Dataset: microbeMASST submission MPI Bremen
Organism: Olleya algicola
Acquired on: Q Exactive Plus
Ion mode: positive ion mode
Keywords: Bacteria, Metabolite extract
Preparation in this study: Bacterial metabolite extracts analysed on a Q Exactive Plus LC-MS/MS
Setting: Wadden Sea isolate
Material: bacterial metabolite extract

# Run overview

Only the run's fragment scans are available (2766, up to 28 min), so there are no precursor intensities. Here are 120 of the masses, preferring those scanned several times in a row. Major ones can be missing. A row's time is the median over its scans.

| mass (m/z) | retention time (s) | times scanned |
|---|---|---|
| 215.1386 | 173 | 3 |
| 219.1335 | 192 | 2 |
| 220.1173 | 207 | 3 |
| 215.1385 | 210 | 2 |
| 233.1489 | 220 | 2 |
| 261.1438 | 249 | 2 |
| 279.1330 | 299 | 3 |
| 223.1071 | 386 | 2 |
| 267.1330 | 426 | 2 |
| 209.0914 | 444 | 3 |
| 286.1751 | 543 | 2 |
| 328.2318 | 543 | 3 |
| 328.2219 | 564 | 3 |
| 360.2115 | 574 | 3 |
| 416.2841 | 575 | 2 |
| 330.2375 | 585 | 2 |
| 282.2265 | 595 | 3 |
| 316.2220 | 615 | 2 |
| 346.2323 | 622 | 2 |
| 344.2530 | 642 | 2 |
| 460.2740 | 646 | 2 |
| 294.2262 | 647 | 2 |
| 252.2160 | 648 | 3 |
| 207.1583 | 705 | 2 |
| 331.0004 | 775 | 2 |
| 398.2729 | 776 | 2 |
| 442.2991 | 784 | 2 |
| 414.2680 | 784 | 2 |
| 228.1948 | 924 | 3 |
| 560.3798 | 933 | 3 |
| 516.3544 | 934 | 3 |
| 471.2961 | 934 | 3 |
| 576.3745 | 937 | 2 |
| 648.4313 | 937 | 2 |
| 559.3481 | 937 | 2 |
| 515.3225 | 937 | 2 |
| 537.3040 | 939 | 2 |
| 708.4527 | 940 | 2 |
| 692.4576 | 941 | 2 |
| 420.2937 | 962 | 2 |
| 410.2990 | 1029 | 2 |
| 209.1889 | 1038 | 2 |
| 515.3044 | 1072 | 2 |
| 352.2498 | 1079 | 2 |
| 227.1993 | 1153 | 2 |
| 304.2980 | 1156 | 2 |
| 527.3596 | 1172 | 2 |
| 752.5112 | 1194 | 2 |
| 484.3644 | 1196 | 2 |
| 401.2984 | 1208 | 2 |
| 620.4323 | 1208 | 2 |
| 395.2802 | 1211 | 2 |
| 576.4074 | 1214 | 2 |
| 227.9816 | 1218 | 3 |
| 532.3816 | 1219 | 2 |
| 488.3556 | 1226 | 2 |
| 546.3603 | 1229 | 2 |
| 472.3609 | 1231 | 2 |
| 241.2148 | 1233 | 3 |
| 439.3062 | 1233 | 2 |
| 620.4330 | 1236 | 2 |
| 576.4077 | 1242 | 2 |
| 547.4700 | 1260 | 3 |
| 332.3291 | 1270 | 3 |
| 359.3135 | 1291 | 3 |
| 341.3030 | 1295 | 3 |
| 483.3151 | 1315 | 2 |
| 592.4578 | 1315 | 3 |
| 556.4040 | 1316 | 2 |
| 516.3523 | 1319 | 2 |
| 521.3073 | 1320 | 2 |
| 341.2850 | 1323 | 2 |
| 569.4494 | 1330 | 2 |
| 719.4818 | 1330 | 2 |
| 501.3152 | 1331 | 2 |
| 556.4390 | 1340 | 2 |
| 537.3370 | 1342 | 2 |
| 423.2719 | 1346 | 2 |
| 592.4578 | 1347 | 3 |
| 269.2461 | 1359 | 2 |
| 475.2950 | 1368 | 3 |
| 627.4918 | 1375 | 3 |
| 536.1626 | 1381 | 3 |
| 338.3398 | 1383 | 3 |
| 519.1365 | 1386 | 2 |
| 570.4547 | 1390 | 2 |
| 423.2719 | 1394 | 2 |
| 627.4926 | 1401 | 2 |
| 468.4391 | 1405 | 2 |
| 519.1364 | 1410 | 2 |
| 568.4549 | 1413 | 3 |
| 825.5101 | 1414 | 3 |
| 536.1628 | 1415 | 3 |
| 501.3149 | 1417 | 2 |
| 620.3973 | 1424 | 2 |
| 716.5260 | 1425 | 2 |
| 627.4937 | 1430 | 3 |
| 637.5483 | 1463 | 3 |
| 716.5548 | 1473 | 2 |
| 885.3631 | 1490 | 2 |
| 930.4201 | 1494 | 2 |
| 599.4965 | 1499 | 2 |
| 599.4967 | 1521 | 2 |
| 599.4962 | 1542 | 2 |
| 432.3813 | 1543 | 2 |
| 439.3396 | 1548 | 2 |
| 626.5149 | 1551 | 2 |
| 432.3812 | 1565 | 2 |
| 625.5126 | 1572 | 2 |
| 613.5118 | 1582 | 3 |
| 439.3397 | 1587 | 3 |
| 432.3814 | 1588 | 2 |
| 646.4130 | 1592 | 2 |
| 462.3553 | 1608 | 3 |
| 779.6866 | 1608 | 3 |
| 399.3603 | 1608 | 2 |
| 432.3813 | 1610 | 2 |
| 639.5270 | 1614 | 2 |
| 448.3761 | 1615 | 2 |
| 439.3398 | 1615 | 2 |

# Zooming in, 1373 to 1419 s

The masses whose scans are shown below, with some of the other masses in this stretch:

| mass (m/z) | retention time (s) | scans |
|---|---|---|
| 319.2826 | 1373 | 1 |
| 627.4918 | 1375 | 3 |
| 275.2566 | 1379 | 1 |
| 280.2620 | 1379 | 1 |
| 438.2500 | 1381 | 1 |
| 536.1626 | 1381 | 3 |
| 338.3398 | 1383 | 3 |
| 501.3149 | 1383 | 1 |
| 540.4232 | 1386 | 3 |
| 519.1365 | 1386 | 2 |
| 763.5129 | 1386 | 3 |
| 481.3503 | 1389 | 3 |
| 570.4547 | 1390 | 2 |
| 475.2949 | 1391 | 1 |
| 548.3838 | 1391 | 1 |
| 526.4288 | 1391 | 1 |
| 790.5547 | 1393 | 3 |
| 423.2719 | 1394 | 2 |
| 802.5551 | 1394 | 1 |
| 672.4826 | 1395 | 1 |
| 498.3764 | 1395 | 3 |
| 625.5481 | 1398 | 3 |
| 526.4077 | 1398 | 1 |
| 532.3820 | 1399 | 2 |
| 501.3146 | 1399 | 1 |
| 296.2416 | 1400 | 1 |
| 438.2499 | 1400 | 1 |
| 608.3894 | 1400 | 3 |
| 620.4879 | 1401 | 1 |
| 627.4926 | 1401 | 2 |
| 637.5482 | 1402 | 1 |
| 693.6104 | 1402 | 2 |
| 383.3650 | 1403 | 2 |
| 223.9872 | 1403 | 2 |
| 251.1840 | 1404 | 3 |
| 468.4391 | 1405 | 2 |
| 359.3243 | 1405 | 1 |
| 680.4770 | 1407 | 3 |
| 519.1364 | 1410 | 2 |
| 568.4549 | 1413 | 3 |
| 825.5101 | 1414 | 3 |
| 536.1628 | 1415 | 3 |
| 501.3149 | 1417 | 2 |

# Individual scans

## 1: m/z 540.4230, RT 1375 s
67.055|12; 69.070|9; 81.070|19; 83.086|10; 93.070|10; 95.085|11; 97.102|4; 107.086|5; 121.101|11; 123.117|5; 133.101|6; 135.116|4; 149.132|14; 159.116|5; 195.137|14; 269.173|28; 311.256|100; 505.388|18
The ion is C31H58NO6+. Confidence 0.97.
Fragment ions:
67.055 C5H7+
69.070 C5H9+
81.070 C6H9+
83.086 C6H11+
93.070 C7H9+
95.085 C7H11+
97.102 C7H13+
107.086 C8H11+
121.101 C9H13+
123.117 C9H15+
133.101 C10H13+
135.116 C10H15+
149.132 C11H17+
159.116 C12H15+
195.137 C12H19O2+
269.173 C15H25O4+
311.256 C19H35O3+
505.388 C31H53O5+ (loss of H2O + NH3)

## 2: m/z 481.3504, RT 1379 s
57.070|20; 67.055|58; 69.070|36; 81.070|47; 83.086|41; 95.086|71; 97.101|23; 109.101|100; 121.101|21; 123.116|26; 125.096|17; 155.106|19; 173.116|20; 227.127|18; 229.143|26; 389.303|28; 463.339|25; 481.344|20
The ion is C28H49O6+. Confidence 0.94.
Fragment ions:
57.070 C4H9+
67.055 C5H7+
69.070 C5H9+
81.070 C6H9+
83.086 C6H11+
95.086 C7H11+
97.101 C7H13+
109.101 C8H13+
121.101 C9H13+
123.116 C9H15+
125.096 C8H13O+
155.106 C9H15O2+
173.116 C9H17O3+
227.127 C12H19O4+
229.143 C12H21O4+
389.303 C25H41O3+ (loss of C3H8O3)
463.339 C28H47O5+ (loss of H2O)

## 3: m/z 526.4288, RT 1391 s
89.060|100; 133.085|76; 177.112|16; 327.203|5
Ion C27H60NO8+, likely [M+NH4]+ of C27H56O8; structure open. Confidence 0.97.
Fragment ions:
327.203 C14H31O8+
Structure candidates for C27H56O8 [M+NH4]+, most likely first:
CCCCCCCCCCCCCOCCOCCOCCOCCOCCOCCOCCO, p=0.19
CCCCCCCCCCCC(C)OCCOCCOCCOCCOCCOCCOCCO (in silico), p=0.10
something else, p=0.71

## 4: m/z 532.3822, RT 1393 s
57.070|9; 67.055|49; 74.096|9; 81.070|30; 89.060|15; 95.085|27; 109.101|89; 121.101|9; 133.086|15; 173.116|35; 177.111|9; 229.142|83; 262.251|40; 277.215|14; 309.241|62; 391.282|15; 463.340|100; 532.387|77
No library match. Ranked ion formulas (unconfirmed): C28H54NO8+ 0.70. Under C28H54NO8+: peaks explained: 309.241 C19H33O3+, 277.215 C18H29O2+, 262.251 C18H32N+, 229.142 C12H21O4+, 173.116 C9H17O3+, 121.101 C9H13+, 109.101 C8H13+, 95.085 C7H11+, 81.070 C6H9+, 67.055 C5H7+, 57.070 C4H9+.

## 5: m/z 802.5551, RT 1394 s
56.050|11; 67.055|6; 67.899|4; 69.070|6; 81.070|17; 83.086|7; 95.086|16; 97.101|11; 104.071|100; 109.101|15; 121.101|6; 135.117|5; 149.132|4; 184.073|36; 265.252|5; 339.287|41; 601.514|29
A weak lead: PS 37:2, C43H80NO10P, [M+H]+. Confidence 0.68.
Fragment ions:
56.050 C3H6N+
67.055 C5H7+
69.070 C5H9+
81.070 C6H9+
83.086 C6H11+
95.086 C7H11+
97.101 C7H13+
104.071 C4H10NO2+
109.101 C8H13+
121.101 C9H13+
135.117 C10H15+
149.132 C11H17+
184.073 C5H15NO4P+
265.252 C18H33O+
339.287 C21H39O3+

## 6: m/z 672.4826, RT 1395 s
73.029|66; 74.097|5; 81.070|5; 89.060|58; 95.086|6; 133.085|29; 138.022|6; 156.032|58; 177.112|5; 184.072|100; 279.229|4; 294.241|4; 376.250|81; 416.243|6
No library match. No formula scored well. Fragments with one fitting formula: 95.086 C7H11+, 89.060 C4H9O2+, 81.070 C6H9+, 73.029 C3H5O2+. Possible markers: 89.060 (polyethylene glycol unit).

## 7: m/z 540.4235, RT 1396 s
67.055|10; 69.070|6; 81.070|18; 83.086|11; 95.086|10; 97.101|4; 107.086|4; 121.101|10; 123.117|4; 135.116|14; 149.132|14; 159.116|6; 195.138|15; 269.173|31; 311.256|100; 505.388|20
Tentative composition C31H58NO6+.
Fragment ions:
67.055 C5H7+
69.070 C5H9+
81.070 C6H9+
83.086 C6H11+
95.086 C7H11+
97.101 C7H13+
107.086 C8H11+
121.101 C9H13+
123.117 C9H15+
135.116 C10H15+
149.132 C11H17+
159.116 C12H15+
195.138 C12H19O2+
269.173 C15H25O4+
311.256 C19H35O3+
505.388 C31H53O5+ (loss of H2O + NH3)

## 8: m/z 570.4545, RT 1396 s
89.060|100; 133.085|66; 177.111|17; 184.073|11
Ion C29H64NO9+, likely [M+NH4]+ of C29H60O9; structure open. Confidence 0.94.
Fragment ions:
89.060 C4H9O2+
133.085 C6H13O3+
177.111 C8H17O4+
Structure candidates for C29H60O9 [M+NH4]+, most likely first:
CCCCCCCCCCCC(C)OCCOCCOCCOCCOCCOCCOCCOCCO, p=0.26
CCCCCCCCCCCCCOCCOCCOCCOCCOCCOCCOCCOCCO, p=0.14
CCCCCCCCCCC(CC)OCCOCCOCCOCCOCCOCCOCCOCCO (in silico), p=0.04
CCCCCCC(CCCCCC)OCCOCCOCCOCCOCCOCCOCCOCCO (in silico), p=0.03
something else, p=0.53

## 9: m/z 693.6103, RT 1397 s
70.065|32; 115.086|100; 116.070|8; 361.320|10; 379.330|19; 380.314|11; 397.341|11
Ion C42H81N2O5+, likely [M+H]+ of C42H80N2O5; structure open. Confidence 0.98.
Fragment ions:
70.065 C4H8N+
115.086 C5H11N2O+
116.070 C5H10NO2+
361.320 C23H41N2O+
379.330 C23H43N2O2+
380.314 C23H42NO3+
397.341 C23H45N2O3+
Structure candidates for C42H80N2O5 [M+H]+, most likely first:
CCCCCCCCCCCCCCCC(CC(=O)NC(CCCN)C(=O)O)OC(=O)CCCCCCCCCC1CC1CCCCCC, p=0.24
CCCCCCCCCC=CCCCCCCCC(=O)OC(CCCCCCCCC)CCCCCCCC(=O)NC(CCCN)C(=O)O, p=0.03
CCCCCCCCC=CCCCCCCCCC(=O)OC(CCCCCCCCCCCCCCC)CC(=O)NC(CCCN)C(=O)O (in silico), p=0.03
something else, p=0.70

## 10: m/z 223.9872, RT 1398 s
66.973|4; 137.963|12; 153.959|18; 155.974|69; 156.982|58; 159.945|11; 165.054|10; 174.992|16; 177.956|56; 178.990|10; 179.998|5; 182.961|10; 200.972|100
Reads as inorganic or metal-containing ion. Confidence 0.80.

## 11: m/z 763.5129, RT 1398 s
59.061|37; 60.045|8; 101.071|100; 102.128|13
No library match. No formula scored well. Fragments with one fitting formula: 102.128 C6H16N+, 101.071 C4H9N2O+, 60.045 C2H6NO+, 59.061 C2H7N2+.

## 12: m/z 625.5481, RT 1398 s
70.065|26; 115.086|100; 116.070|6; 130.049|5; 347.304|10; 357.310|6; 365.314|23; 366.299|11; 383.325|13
Ion C37H73N2O5+, likely [M+H]+ of C37H72N2O5; structure open. Confidence 1.00.
Fragment ions:
70.065 C4H8N+
115.086 C5H11N2O+
116.070 C5H10NO2+
130.049 C5H8NO3+
357.310 C20H41N2O3+
365.314 C22H41N2O2+
366.299 C22H40NO3+
383.325 C22H43N2O3+
Structure candidates for C37H72N2O5 [M+H]+, most likely first:
Ornithine-containing lipid, CC(C)CCCCCCCCCCCC(=O)OC(CCCCCCCCCCCC(C)C)CC(=O)NC(CCCN)C(=O)O, p=0.15
CCCCCCCCCCCCCCC(CC(=O)NC(CCCN)C(=O)O)OC(=O)CCCCCCCCCCCC(C)C (in silico), p=0.06
CCCCCCCCCCCCCCC(=O)OC(CCCCCCCCCCCCCC)CC(=O)NC(CCCN)C(=O)O (in silico), p=0.03
something else, p=0.76

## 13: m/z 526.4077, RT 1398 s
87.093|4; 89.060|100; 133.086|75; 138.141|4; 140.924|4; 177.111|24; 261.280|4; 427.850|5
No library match. Ranked ion formulas (unconfirmed): C30H56NO6+ 0.79. Fragments with one fitting formula: 89.060 C4H9O2+. Possible markers: 89.060 (polyethylene glycol unit).

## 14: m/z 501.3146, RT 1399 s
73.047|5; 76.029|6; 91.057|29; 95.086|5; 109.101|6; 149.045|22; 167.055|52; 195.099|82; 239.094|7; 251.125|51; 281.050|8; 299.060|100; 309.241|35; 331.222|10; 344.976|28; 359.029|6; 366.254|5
Reads as siloxane background ion. Confidence 0.95.

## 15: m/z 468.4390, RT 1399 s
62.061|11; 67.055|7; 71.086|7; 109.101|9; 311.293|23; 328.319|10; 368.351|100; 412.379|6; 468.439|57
Tentatively CCCCCCCCCCCCCCCCCC(=O)OCCN1C(C)(C)CC(O)CC1(C)C or a related isomer (C29H57NO3, [M+H]+). Confidence 0.69. Likely class: Fatty Acyls.
Fragment ions:
62.061 C2H8NO+
67.055 C5H7+
71.086 C5H11+
109.101 C8H13+
311.293 C20H39O2+
328.319 C20H42NO2+
368.351 C23H46NO2+
412.379 C25H50NO3+ (loss of C4H8)
468.439 precursor

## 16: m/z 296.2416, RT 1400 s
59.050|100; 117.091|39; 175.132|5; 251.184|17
Ion C14H34NO5+, likely [M+NH4]+ of C14H30O5; structure open. Confidence 0.71.
Fragment ions:
59.050 C3H7O+
117.091 C6H13O2+
251.184 C12H27O5+ (loss of C2H7N)
Structure candidates for C14H30O5 [M+NH4]+, most likely first:
CCOCC(C)OCC(C)OCC(C)OCC(C)O, p=0.27
2-[2-[2-(2-ethoxypropoxy)propoxy]propoxy]propan-1-ol, CCOC(C)COC(C)COC(C)COC(C)CO, p=0.08
CCOCCCOCCCOCCCOCCCO (in silico), p=0.03
something else, p=0.62

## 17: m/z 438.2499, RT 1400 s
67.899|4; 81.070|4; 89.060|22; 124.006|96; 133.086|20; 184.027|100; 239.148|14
Ion C20H40NO7S+, likely [M+H]+ of C20H39NO7S; structure open. Confidence 0.93. Likely class: Carboxylic acids and derivatives.
Fragment ions:
81.070 C6H9+
89.060 C4H9O2+
124.006 C2H6NO3S+
133.086 C6H13O3+
184.027 C4H10NO5S+
239.148 C10H23O6+

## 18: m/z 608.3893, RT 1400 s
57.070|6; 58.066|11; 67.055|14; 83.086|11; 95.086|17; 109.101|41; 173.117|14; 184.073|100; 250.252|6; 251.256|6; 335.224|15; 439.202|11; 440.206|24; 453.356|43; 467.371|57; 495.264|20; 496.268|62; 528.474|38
The ion is C30H59NO9P+. Confidence 0.93.
Fragment ions:
57.070 C4H9+
58.066 C3H8N+
67.055 C5H7+
83.086 C6H11+
95.086 C7H11+
109.101 C8H13+
173.117 C9H17O3+
184.073 C5H15NO4P+
250.252 C17H32N+
440.206 C18H35NO9P+
453.356 C27H49O5+
467.371 C28H51O5+
496.268 C22H43NO9P+

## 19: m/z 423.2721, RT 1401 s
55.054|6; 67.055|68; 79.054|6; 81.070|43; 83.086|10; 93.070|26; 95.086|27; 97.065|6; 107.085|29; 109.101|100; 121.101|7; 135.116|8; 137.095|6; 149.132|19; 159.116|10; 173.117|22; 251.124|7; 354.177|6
The ion is C24H39O6+. Confidence 0.98. Likely class: Fatty Acyls.
Fragment ions:
55.054 C4H7+
67.055 C5H7+
79.054 C6H7+
81.070 C6H9+
83.086 C6H11+
93.070 C7H9+
95.086 C7H11+
97.065 C6H9O+
107.085 C8H11+
109.101 C8H13+
121.101 C9H13+
135.116 C10H15+
137.095 C9H13O+
149.132 C11H17+
159.116 C12H15+
173.117 C9H17O3+

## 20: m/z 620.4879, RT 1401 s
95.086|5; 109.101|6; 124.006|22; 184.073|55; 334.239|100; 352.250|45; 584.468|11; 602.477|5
Formula only (level 4): C34H69NO6S, [M+H]+.
Fragment ions:
95.086 C7H11+
109.101 C8H13+
124.006 C2H6NO3S+
334.239 C17H36NO3S+
352.250 C17H38NO4S+
584.468 C34H66NO4S+ (loss of 2 H2O)
602.477 C34H68NO5S+ (loss of H2O)

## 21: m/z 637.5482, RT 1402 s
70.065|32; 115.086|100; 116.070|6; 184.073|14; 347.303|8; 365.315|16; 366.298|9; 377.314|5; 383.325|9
Tentatively CCCCCCC=CCCCCCCCC(=O)OC(CCCCCCCC)CCCCCCCC(=O)NC(CCCN)C(=O)O or a related isomer (C38H72N2O5, [M+H]+). Confidence 0.52.
Fragment ions:
70.065 C4H8N+
115.086 C5H11N2O+
116.070 C5H10NO2+
347.303 C22H39N2O+
365.315 C22H41N2O2+
377.314 C23H41N2O2+
383.325 C22H43N2O3+
Structure candidates for C38H72N2O5 [M+H]+, most likely first:
CCCCCCC=CCCCCCCCC(=O)OC(CCCCCCCC)CCCCCCCC(=O)NC(CCCN)C(=O)O, p=0.07
CCCCCCCC=CCCCCCCCC(=O)OC(CCCCCCCC)CCCCCCC(=O)NC(CCCN)C(=O)O, p=0.04
CCCCCC=CCCCCCCCC(=O)OC(CCCCCCCCC)CCCCCCCC(=O)NC(CCCN)C(=O)O, p=0.04
something else, p=0.85

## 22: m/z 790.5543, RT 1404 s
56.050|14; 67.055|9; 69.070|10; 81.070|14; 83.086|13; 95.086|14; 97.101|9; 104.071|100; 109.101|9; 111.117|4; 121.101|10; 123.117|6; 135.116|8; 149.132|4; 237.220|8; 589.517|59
Probably PS 36:1, C42H80NO10P, as [M+H]+. Confidence 0.85.
Fragment ions:
56.050 C3H6N+
67.055 C5H7+
69.070 C5H9+
81.070 C6H9+
83.086 C6H11+
95.086 C7H11+
97.101 C7H13+
104.071 C4H10NO2+
109.101 C8H13+
111.117 C8H15+
121.101 C9H13+
123.117 C9H15+
135.116 C10H15+
149.132 C11H17+
237.220 C16H29O+
589.517 C38H69O4+

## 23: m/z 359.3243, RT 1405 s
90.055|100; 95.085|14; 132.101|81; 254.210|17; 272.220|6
Ion C20H43N2O3+, likely [M+NH4]+ of C20H39NO3; structure open. Confidence 0.76. Likely class: Carboxylic acids and derivatives.
Fragment ions:
90.055 C3H8NO2+
95.085 C7H11+
132.101 C6H14NO2+

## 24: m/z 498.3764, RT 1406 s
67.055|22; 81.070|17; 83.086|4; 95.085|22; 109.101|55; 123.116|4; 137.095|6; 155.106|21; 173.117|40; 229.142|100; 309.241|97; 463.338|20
Ion C28H52NO6+, likely [M+NH4]+ of C28H48O6; structure open. Confidence 0.99.
Fragment ions:
67.055 C5H7+
81.070 C6H9+
83.086 C6H11+
95.085 C7H11+
109.101 C8H13+
123.116 C9H15+
137.095 C9H13O+
155.106 C9H15O2+
173.117 C9H17O3+
229.142 C12H21O4+
309.241 C19H33O3+

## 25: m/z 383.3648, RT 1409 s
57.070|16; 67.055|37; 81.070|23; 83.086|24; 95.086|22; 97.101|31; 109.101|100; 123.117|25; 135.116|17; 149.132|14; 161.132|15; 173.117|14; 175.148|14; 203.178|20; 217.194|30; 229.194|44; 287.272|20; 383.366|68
The ion is C28H47+. Confidence 0.97.
Fragment ions:
57.070 C4H9+
67.055 C5H7+
81.070 C6H9+
83.086 C6H11+
95.086 C7H11+
97.101 C7H13+
109.101 C8H13+
123.117 C9H15+
135.116 C10H15+
149.132 C11H17+
161.132 C12H17+
175.148 C13H19+
203.178 C15H23+
217.194 C16H25+
229.194 C17H25+
287.272 C21H35+ (loss of C7H12)
383.366 precursor

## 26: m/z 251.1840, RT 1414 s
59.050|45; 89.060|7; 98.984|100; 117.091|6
The ion is C12H27O5+. Some main peaks are unassigned, so the spectrum may be mixed.

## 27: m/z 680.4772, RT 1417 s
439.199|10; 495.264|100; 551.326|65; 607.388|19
Tentatively Tris(2,4-di-tert-butylphenyl)phosphate, CC(C)(C)c1ccc(OP(=O)(Oc2ccc(C(C)(C)C)cc2C(C)(C)C)Oc2ccc(C(C)(C)C)cc2C(C)(C)C)c(C(C)(C)C)c1 (C42H63O4P, [M+NH4]+). Confidence 0.63.
Fragment ions:
495.264 C30H40O4P+
551.326 C34H48O4P+
607.388 C38H56O4P+ (loss of C4H11N)
Structure candidates for C42H63O4P [M+NH4]+, most likely first:
Tris(2,4-di-tert-butylphenyl)phosphate, CC(C)(C)c1ccc(OP(=O)(Oc2ccc(C(C)(C)C)cc2C(C)(C)C)Oc2ccc(C(C)(C)C)cc2C(C)(C)C)c(C(C)(C)C)c1, p=0.63
something else, p=0.37

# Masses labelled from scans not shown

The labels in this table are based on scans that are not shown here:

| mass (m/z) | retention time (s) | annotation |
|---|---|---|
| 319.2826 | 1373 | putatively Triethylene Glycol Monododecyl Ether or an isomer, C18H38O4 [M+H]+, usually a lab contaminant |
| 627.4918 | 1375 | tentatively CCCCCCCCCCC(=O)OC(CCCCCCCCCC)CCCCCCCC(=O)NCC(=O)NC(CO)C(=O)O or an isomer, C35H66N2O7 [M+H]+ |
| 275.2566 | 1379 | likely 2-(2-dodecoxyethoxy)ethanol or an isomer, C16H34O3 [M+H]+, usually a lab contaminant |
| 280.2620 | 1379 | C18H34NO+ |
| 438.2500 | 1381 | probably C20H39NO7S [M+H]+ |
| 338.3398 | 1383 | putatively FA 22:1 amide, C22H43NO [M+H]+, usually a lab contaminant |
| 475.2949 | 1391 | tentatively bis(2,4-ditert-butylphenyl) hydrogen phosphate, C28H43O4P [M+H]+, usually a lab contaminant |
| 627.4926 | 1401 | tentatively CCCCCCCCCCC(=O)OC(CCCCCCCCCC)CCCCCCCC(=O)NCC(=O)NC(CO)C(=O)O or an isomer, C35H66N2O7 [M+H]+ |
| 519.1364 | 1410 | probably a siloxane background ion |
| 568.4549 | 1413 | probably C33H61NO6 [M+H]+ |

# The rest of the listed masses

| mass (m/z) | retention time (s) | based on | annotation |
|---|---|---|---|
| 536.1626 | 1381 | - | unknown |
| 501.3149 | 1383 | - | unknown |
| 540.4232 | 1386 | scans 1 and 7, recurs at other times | C31H58NO6+ (perhaps background, or a peak's tail) |
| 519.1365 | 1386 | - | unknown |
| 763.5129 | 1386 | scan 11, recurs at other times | unknown (perhaps background, or a peak's tail) |
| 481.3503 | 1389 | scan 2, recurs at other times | C28H49O6+ (perhaps background, or a peak's tail) |
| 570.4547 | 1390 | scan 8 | probably C29H60O9 [M+NH4]+ |
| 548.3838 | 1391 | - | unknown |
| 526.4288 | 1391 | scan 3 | probably C27H56O8 [M+NH4]+ |
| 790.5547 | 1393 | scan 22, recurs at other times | likely PS 36:1, C42H80NO10P [M+H]+ (perhaps background, or a peak's tail) |
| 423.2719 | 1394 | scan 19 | C24H39O6+ |
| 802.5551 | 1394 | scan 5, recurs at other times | tentatively PS 37:2, C43H80NO10P [M+H]+ (perhaps background, or a peak's tail) |
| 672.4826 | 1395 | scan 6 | unknown |
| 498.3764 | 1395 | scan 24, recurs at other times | probably C28H48O6 [M+NH4]+ (perhaps background, or a peak's tail) |
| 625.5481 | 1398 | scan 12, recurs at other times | probably C37H72N2O5 [M+H]+ (perhaps background, or a peak's tail) |
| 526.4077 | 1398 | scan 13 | unknown |
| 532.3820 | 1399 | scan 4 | unknown |
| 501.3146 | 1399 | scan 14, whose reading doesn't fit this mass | unknown |
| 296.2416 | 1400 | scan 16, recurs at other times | probably C14H30O5 [M+NH4]+ (perhaps background, or a peak's tail) |
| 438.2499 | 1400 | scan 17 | probably C20H39NO7S [M+H]+ |
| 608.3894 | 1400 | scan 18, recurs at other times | C30H59NO9P+ (perhaps background, or a peak's tail) |
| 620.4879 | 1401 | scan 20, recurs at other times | probably C34H69NO6S [M+H]+ (perhaps background, or a peak's tail) |
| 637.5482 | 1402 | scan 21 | tentatively CCCCCCC=CCCCCCCCC(=O)OC(CCCCCCCC)CCCCCCCC(=O)NC(CCCN)C(=O)O or an isomer, C38H72N2O5 [M+H]+ |
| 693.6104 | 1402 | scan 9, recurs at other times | probably C42H80N2O5 [M+H]+ (perhaps background, or a peak's tail) |
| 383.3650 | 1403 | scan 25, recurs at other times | C28H47+ (perhaps background, or a peak's tail) |
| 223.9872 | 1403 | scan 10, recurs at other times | probably an inorganic or metal-containing ion (perhaps background, or a peak's tail) |
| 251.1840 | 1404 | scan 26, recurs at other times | probably C12H27O5+ (the spectrum may be mixed) (perhaps background, or a peak's tail) |
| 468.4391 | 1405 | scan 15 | tentatively CCCCCCCCCCCCCCCCCC(=O)OCCN1C(C)(C)CC(O)CC1(C)C or an isomer, C29H57NO3 [M+H]+, usually a lab contaminant |
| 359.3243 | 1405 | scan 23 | probably C20H39NO3 [M+NH4]+ |
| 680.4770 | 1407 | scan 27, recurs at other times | tentatively Tris(2,4-di-tert-butylphenyl)phosphate, C42H63O4P [M+NH4]+, usually a lab contaminant (perhaps background, or a peak's tail) |
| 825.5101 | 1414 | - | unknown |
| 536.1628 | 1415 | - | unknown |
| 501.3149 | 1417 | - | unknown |